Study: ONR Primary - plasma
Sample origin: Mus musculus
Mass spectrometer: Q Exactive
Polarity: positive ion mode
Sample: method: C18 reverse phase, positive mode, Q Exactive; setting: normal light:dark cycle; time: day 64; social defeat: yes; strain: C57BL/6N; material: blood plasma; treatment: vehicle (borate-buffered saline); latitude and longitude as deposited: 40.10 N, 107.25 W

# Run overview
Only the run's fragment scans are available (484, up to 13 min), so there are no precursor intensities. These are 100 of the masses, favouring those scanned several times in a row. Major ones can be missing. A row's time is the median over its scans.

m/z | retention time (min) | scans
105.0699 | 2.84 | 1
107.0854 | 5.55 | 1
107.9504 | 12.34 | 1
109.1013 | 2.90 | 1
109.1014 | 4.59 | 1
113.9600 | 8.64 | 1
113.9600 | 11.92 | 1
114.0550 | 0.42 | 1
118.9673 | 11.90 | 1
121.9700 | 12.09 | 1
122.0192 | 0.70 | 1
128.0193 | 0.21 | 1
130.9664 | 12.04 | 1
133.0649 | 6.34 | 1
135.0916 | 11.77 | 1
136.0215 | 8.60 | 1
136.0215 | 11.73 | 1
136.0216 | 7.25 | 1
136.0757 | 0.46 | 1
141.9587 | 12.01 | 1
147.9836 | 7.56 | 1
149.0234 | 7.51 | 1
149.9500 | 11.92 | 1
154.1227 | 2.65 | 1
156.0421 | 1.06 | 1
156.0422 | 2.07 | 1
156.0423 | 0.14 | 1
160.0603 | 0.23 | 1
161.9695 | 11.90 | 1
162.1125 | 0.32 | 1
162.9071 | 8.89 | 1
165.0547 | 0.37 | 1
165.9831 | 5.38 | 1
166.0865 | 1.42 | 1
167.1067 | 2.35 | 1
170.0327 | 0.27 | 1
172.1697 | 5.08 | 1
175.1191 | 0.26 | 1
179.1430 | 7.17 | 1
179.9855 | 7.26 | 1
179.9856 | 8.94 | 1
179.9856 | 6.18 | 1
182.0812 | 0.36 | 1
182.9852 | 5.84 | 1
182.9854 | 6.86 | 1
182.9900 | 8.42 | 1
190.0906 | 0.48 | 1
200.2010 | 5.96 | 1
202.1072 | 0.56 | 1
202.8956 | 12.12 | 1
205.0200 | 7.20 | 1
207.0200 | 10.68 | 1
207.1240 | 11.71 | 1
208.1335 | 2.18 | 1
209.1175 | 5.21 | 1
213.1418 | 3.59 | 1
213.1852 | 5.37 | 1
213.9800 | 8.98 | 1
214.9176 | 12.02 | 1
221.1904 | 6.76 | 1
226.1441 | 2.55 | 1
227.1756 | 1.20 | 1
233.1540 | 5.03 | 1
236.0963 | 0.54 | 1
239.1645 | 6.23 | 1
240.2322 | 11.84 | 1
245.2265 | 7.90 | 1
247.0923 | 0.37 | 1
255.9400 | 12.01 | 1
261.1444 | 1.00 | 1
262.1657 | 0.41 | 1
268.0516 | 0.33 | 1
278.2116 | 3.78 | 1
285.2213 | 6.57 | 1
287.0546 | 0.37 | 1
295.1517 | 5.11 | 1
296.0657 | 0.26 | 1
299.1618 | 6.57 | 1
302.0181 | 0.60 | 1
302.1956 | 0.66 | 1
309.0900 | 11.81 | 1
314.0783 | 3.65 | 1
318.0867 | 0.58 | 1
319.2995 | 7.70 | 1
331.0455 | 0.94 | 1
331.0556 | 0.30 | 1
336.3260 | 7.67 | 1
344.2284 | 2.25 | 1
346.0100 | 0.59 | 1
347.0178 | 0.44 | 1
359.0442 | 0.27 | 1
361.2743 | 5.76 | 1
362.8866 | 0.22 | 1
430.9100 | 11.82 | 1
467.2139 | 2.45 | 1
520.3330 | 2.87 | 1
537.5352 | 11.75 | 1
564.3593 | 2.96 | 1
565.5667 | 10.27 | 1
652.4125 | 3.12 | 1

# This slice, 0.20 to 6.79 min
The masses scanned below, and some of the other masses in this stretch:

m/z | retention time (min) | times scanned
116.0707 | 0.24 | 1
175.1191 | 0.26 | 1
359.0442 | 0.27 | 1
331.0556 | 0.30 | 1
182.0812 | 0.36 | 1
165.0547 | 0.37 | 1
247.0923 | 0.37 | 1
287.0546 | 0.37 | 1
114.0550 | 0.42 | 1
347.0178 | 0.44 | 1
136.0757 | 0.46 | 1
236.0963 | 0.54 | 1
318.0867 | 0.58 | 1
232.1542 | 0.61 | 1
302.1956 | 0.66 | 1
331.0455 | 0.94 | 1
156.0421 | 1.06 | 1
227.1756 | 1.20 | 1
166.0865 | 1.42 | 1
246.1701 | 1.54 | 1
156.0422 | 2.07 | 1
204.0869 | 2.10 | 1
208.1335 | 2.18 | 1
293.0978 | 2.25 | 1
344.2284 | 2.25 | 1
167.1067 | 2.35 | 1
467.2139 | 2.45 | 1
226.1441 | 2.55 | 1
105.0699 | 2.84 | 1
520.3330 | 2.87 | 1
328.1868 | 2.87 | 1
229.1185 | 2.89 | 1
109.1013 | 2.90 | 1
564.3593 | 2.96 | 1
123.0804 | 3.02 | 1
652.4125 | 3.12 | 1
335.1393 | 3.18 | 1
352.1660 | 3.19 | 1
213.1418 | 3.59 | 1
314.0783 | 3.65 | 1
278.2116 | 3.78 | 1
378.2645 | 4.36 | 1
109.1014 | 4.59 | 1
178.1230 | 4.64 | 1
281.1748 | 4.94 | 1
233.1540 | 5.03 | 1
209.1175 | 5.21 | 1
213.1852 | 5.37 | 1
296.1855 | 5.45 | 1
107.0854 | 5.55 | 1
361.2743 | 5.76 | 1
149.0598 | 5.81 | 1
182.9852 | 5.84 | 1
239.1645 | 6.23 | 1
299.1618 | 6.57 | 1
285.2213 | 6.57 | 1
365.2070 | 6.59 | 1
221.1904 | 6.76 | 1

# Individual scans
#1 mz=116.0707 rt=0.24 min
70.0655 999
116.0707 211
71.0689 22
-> Composition C5H10NO2+; not identified further. Likely class: Carboxylic acids and derivatives. Possibly formed in the source.
Assigned peaks:
- 70.0655 = C4H8N+ (loss of CH2O2)
- 116.0707 = C5H10NO2+ (precursor)

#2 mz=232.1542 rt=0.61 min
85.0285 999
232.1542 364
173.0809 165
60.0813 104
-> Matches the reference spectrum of CAR 4:0: C11H22NO4, ion [M]+.
Assigned peaks:
- 60.0813 = C3H10N+ (loss of C8H12O4)
- 85.0285 = C4H5O2+ (loss of C7H17NO2)
- 173.0809 = C8H13O4+ (loss of C3H9N)
- 232.1542 = C11H22NO4+ (precursor)

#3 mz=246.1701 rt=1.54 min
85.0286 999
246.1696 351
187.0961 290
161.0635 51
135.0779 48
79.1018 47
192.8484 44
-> Composition C12H24NO4+; not identified further.
Assigned peaks:
- 85.0286 = C4H5O2+ (loss of C8H19NO2)
- 187.0961 = C9H15O4+ (loss of C3H9N)
- 246.1696 = C12H24NO4+ (precursor)

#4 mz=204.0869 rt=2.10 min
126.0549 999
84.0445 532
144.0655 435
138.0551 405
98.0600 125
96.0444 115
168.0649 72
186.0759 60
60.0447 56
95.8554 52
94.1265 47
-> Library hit: N-acetylglucosamine; C8H15NO6; [M+H-H2O]+; CC(=O)NC1C(O)OC(CO)C(O)C1O. The isomer N-Acetyl-D-Mannosamine (CC(=O)NC(C=O)C(O)C(O)C(O)CO) fits about as well.
Assigned peaks:
- 60.0447 = C2H6NO+ (loss of C6H8O4)
- 84.0445 = C4H6NO+ (loss of C4H8O4)
- 96.0444 = C5H6NO+ (loss of C3H8O4)
- 98.0600 = C5H8NO+ (loss of C3H6O4)
- 126.0549 = C6H8NO2+ (loss of C2H6O3)
- 138.0551 = C7H8NO2+
- 144.0655 = C6H10NO3+ (loss of C2H4O2)
- 168.0649 = C8H10NO3+ (loss of 2 H2O)
- 186.0759 = C8H12NO4+ (loss of H2O)

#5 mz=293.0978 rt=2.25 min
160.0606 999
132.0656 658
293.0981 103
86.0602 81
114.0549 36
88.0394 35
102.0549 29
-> [M+H]+ of C10H16N2O8, probably EDTA, O=C(O)CN(CCN(CC(=O)O)CC(=O)O)CC(=O)O.
Structure candidates for C10H16N2O8 [M+H]+, most likely first:
- EDTA, O=C(O)CN(CCN(CC(=O)O)CC(=O)O)CC(=O)O, p=72%
- not listed, p=28%
Assigned peaks:
- 86.0602 = C4H8NO+
- 132.0656 = C5H10NO3+ (loss of C5H7NO5)
- 160.0606 = C6H10NO4+ (piece *CCN(CC(=O)O)CC(=O)O)
- 293.0981 = C10H17N2O8+ (precursor)

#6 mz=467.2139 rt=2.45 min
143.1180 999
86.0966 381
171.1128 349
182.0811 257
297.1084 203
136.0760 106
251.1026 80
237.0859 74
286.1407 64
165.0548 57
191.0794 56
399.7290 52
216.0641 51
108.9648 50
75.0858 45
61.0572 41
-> Ion C21H31N4O8+, likely [M+H]+ of C21H30N4O8; structure open. Likely class: Polypeptides.
Assigned peaks:
- 86.0966 = C5H12N+
- 136.0760 = C8H10NO+
- 143.1180 = C7H15N2O+
- 165.0548 = C9H9O3+
- 171.1128 = C8H15N2O2+
- 182.0811 = C9H12NO3+
- 251.1026 = C12H15N2O4+
- 286.1407 = C12H20N3O5+ (loss of C9H11NO3)
- 297.1084 = C13H17N2O6+ (loss of C8H14N2O2)

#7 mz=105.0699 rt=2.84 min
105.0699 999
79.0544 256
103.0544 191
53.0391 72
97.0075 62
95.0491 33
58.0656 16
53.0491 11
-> Composition C8H9+; not identified further.
Assigned peaks:
- 53.0391 = C4H5+ (loss of C4H4)
- 79.0544 = C6H7+ (loss of C2H2)
- 105.0699 = C8H9+ (precursor)

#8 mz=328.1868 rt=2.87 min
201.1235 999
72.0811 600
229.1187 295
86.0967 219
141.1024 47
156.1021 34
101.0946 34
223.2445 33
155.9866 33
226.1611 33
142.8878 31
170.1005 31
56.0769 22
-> Composition C15H26N3O5+; not identified further.
Assigned peaks:
- 72.0811 = C4H10N+
- 86.0967 = C5H12N+
- 141.1024 = C7H13N2O+ (loss of C8H13NO4)
- 201.1235 = C9H17N2O3+ (loss of C6H9NO2)
- 229.1187 = C10H17N2O4+ (loss of C5H9NO)

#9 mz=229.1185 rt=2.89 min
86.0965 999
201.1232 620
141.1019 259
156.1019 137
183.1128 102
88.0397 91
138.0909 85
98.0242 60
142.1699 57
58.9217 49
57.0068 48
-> Composition C10H17N2O4+; not identified further. Likely class: Carboxylic acids and derivatives.
Assigned peaks:
- 86.0965 = C5H12N+ (loss of C5H5NO4)
- 88.0397 = C3H6NO2+ (loss of C7H11NO2)
- 98.0242 = C4H4NO2+ (loss of C6H13NO2)
- 138.0909 = C8H12NO+ (loss of C2H5NO3)
- 141.1019 = C7H13N2O+ (loss of C3H4O3)
- 156.1019 = C8H14NO2+ (loss of C2H3NO2)
- 183.1128 = C9H15N2O2+ (loss of CH2O2)
- 201.1232 = C9H17N2O3+ (loss of CO)

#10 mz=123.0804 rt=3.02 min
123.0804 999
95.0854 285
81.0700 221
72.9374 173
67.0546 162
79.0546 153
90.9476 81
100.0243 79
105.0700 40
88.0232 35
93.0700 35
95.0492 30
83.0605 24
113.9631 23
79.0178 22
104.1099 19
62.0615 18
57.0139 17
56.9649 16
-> Composition C8H11O+; not identified further.
Assigned peaks:
- 67.0546 = C5H7+ (loss of C3H4O)
- 79.0178 = C5H3O+ (loss of C3H8)
- 79.0546 = C6H7+ (loss of C2H4O)
- 81.0700 = C6H9+ (loss of C2H2O)
- 93.0700 = C7H9+ (loss of CH2O)
- 95.0492 = C6H7O+ (loss of C2H4)
- 95.0854 = C7H11+ (loss of CO)
- 105.0700 = C8H9+ (loss of H2O)
- 123.0804 = C8H11O+ (precursor)

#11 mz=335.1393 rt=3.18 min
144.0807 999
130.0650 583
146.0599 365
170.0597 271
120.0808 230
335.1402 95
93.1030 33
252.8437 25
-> Composition C20H19N2O3+; not identified further.
Assigned peaks:
- 120.0808 = C8H10N+
- 130.0650 = C9H8N+
- 144.0807 = C10H10N+ (loss of C10H9NO3)
- 146.0599 = C9H8NO+ (loss of C11H11NO2)
- 170.0597 = C11H8NO+ (loss of C9H11NO2)
- 335.1402 = C20H19N2O3+ (precursor)

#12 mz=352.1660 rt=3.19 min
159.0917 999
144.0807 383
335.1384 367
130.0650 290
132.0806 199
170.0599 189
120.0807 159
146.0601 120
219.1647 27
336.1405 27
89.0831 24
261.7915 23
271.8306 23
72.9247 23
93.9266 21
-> [M+H]+, C20H21N3O3, NC(Cc1c[nH]c2ccccc12)C(=O)NC(Cc1ccccc1)C(=O)O, Trp-Phe [level 2]. Class: Carboxylic acids and derivatives.
Assigned peaks:
- 120.0807 = C8H10N+ phenylalanine immonium
- 130.0650 = C9H8N+ indolylmethyl (quinolinium)
- 132.0806 = C9H10N+ (piece *Cc1c[nH]c2ccccc12)
- 144.0807 = C10H10N+
- 146.0601 = C9H8NO+
- 159.0917 = C10H11N2+ tryptophan immonium
- 170.0599 = C11H8NO+ (loss of C9H14N2O2)
- 335.1384 = C20H19N2O3+ (loss of NH3)

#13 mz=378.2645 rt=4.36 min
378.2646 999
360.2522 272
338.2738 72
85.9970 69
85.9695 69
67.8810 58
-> Composition C22H36NO4+; not identified further.
Structure candidates for C22H35NO4 [M+H]+, most likely first:
- CCN1CC2(C)CCC(O)C34C1C(CC23)C12CCC(CC14)C(O)(CO)C2O, p=19%
- not listed, p=81%
Assigned peaks:
- 360.2522 = C22H34NO3+ (loss of H2O)
- 378.2646 = C22H36NO4+ (precursor)

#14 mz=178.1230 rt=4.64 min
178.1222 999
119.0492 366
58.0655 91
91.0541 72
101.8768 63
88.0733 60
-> Ion C11H16NO+, likely [M+H]+ of C11H15NO; structure open.
Assigned peaks:
- 58.0655 = C3H8N+ (loss of C8H8O)
- 91.0541 = C7H7+ (loss of C4H9NO)
- 119.0492 = C8H7O+ (loss of C3H9N)
- 178.1222 = C11H16NO+ (precursor)

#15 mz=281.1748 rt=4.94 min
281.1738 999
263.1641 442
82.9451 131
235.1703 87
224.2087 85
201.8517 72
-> Ion C16H25O4+, likely [M+H]+ of C16H24O4; structure open.
Assigned peaks:
- 263.1641 = C16H23O3+ (loss of H2O)
- 281.1738 = C16H25O4+ (precursor)

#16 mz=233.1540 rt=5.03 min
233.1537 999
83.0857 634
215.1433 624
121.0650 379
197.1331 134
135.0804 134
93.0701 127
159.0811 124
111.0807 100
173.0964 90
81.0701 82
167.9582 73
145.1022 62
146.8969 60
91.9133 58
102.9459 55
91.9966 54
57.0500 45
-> Composition C15H21O2+; not identified further.
Assigned peaks:
- 81.0701 = C6H9+ (loss of C9H12O2)
- 83.0857 = C6H11+ (loss of C9H10O2)
- 93.0701 = C7H9+ (loss of C8H12O2)
- 111.0807 = C7H11O+ (loss of C8H10O)
- 121.0650 = C8H9O+ (loss of C7H12O)
- 135.0804 = C9H11O+ (loss of C6H10O)
- 145.1022 = C11H13+ (loss of C4H8O2)
- 159.0811 = C11H11O+ (loss of C4H10O)
- 173.0964 = C12H13O+ (loss of C3H8O)
- 197.1331 = C15H17+ (loss of 2 H2O)
- 215.1433 = C15H19O+ (loss of H2O)
- 233.1537 = C15H21O2+ (precursor)

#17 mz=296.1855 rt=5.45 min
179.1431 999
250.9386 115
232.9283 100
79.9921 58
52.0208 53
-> Composition C16H26NO4+; not identified further.
Assigned peaks:
- 179.1431 = C12H19O+ (loss of C4H7NO3)

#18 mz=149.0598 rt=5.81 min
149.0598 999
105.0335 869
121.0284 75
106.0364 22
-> Composition C9H9O2+; not identified further.
Structure candidates, most likely first:
- 2-Hydroxyethyl benzoate, O=C(OCCO)c1ccccc1 as [M+H-H2O]+, p=22%
- Vinyl benzoate, C=COC(=O)c1ccccc1 as [M+H]+, p=5%
- Cinnamic acid, O=C(O)C=Cc1ccccc1 as [M+H]+, p=4%
- not listed, p=69%
Assigned peaks:
- 105.0335 = C7H5O+ (loss of C2H4O)
- 121.0284 = C7H5O2+ (loss of C2H4)
- 149.0598 = C9H9O2+ (precursor)

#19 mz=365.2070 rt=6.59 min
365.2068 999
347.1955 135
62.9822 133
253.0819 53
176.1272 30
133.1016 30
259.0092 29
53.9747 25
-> Losses from the precursor: H2O to 347.1955. Low-mass fragments fit 133.1016 C10H13+.

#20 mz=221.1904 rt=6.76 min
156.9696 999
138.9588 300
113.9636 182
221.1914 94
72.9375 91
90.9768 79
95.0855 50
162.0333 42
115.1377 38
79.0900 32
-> Reads as inorganic or metal-containing ion.

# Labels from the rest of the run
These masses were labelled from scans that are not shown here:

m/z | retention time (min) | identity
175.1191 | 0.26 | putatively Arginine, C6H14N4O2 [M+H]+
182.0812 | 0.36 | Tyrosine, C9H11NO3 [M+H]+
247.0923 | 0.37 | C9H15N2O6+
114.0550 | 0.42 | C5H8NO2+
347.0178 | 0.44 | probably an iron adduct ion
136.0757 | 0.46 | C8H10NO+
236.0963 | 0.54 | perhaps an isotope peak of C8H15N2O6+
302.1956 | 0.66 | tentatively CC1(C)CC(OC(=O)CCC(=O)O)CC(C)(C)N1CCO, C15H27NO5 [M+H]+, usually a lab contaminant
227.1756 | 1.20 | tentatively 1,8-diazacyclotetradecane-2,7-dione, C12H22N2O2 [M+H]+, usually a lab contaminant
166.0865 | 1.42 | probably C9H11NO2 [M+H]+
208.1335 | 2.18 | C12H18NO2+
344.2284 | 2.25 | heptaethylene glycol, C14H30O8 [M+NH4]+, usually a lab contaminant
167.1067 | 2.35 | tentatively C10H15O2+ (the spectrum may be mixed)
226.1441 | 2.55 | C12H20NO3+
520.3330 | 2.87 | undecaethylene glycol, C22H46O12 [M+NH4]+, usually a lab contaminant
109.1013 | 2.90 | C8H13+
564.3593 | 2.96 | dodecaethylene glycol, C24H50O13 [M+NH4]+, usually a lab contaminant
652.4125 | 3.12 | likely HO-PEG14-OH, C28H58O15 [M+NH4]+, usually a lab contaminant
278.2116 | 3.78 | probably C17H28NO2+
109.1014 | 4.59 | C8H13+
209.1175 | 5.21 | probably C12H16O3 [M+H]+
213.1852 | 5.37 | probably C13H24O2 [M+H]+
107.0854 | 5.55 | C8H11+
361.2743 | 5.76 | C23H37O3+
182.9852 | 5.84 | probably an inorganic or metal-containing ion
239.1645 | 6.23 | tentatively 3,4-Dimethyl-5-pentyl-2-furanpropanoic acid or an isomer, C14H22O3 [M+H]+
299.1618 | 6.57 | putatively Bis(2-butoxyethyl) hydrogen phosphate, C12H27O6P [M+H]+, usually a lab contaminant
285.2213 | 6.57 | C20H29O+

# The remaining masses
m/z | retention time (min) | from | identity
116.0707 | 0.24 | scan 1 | C5H10NO2+
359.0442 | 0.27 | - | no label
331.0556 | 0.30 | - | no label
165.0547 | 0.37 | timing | probably [M+H-NH3]+ of the molecule that gives 182.0812 (Tyrosine)
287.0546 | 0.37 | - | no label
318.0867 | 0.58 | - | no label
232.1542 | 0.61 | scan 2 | putatively CAR 4:0, C11H22NO4 [M]+
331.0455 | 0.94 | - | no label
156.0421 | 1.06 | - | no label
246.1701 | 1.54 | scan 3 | C12H24NO4+
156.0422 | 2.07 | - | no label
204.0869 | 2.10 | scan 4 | putatively N-acetylglucosamine or an isomer, C8H15NO6 [M+H-H2O]+
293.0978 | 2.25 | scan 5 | likely EDTA, C10H16N2O8 [M+H]+, usually a lab contaminant
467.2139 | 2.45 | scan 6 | probably C21H30N4O8 [M+H]+
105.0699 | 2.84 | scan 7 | C8H9+
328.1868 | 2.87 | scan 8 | C15H26N3O5+
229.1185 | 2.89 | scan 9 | C10H17N2O4+
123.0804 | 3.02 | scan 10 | C8H11O+
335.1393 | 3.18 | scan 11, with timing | probably [M+H-NH3]+ of the molecule that gives 352.1660 (putatively Trp-Phe)
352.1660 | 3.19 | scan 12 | putatively Trp-Phe, C20H21N3O3 [M+H]+
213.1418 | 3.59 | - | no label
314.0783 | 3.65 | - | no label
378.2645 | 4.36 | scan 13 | C22H36NO4+
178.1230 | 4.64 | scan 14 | probably C11H15NO [M+H]+
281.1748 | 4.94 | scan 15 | probably C16H24O4 [M+H]+
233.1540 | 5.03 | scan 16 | C15H21O2+
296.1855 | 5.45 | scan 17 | C16H26NO4+
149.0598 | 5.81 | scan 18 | C9H9O2+
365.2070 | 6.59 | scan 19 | no label
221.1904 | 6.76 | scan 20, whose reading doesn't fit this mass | no label

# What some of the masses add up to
- At 0.36 min, 2 masses probably come from one molecule, Tyrosine (C9H11NO3): 182.0812 [M+H]+ and 165.0547 [M+H-NH3]+.
- At 3.19 min, 2 masses probably come from one molecule, putatively Trp-Phe (C20H21N3O3): 352.1660 [M+H]+ and 335.1393 [M+H-NH3]+.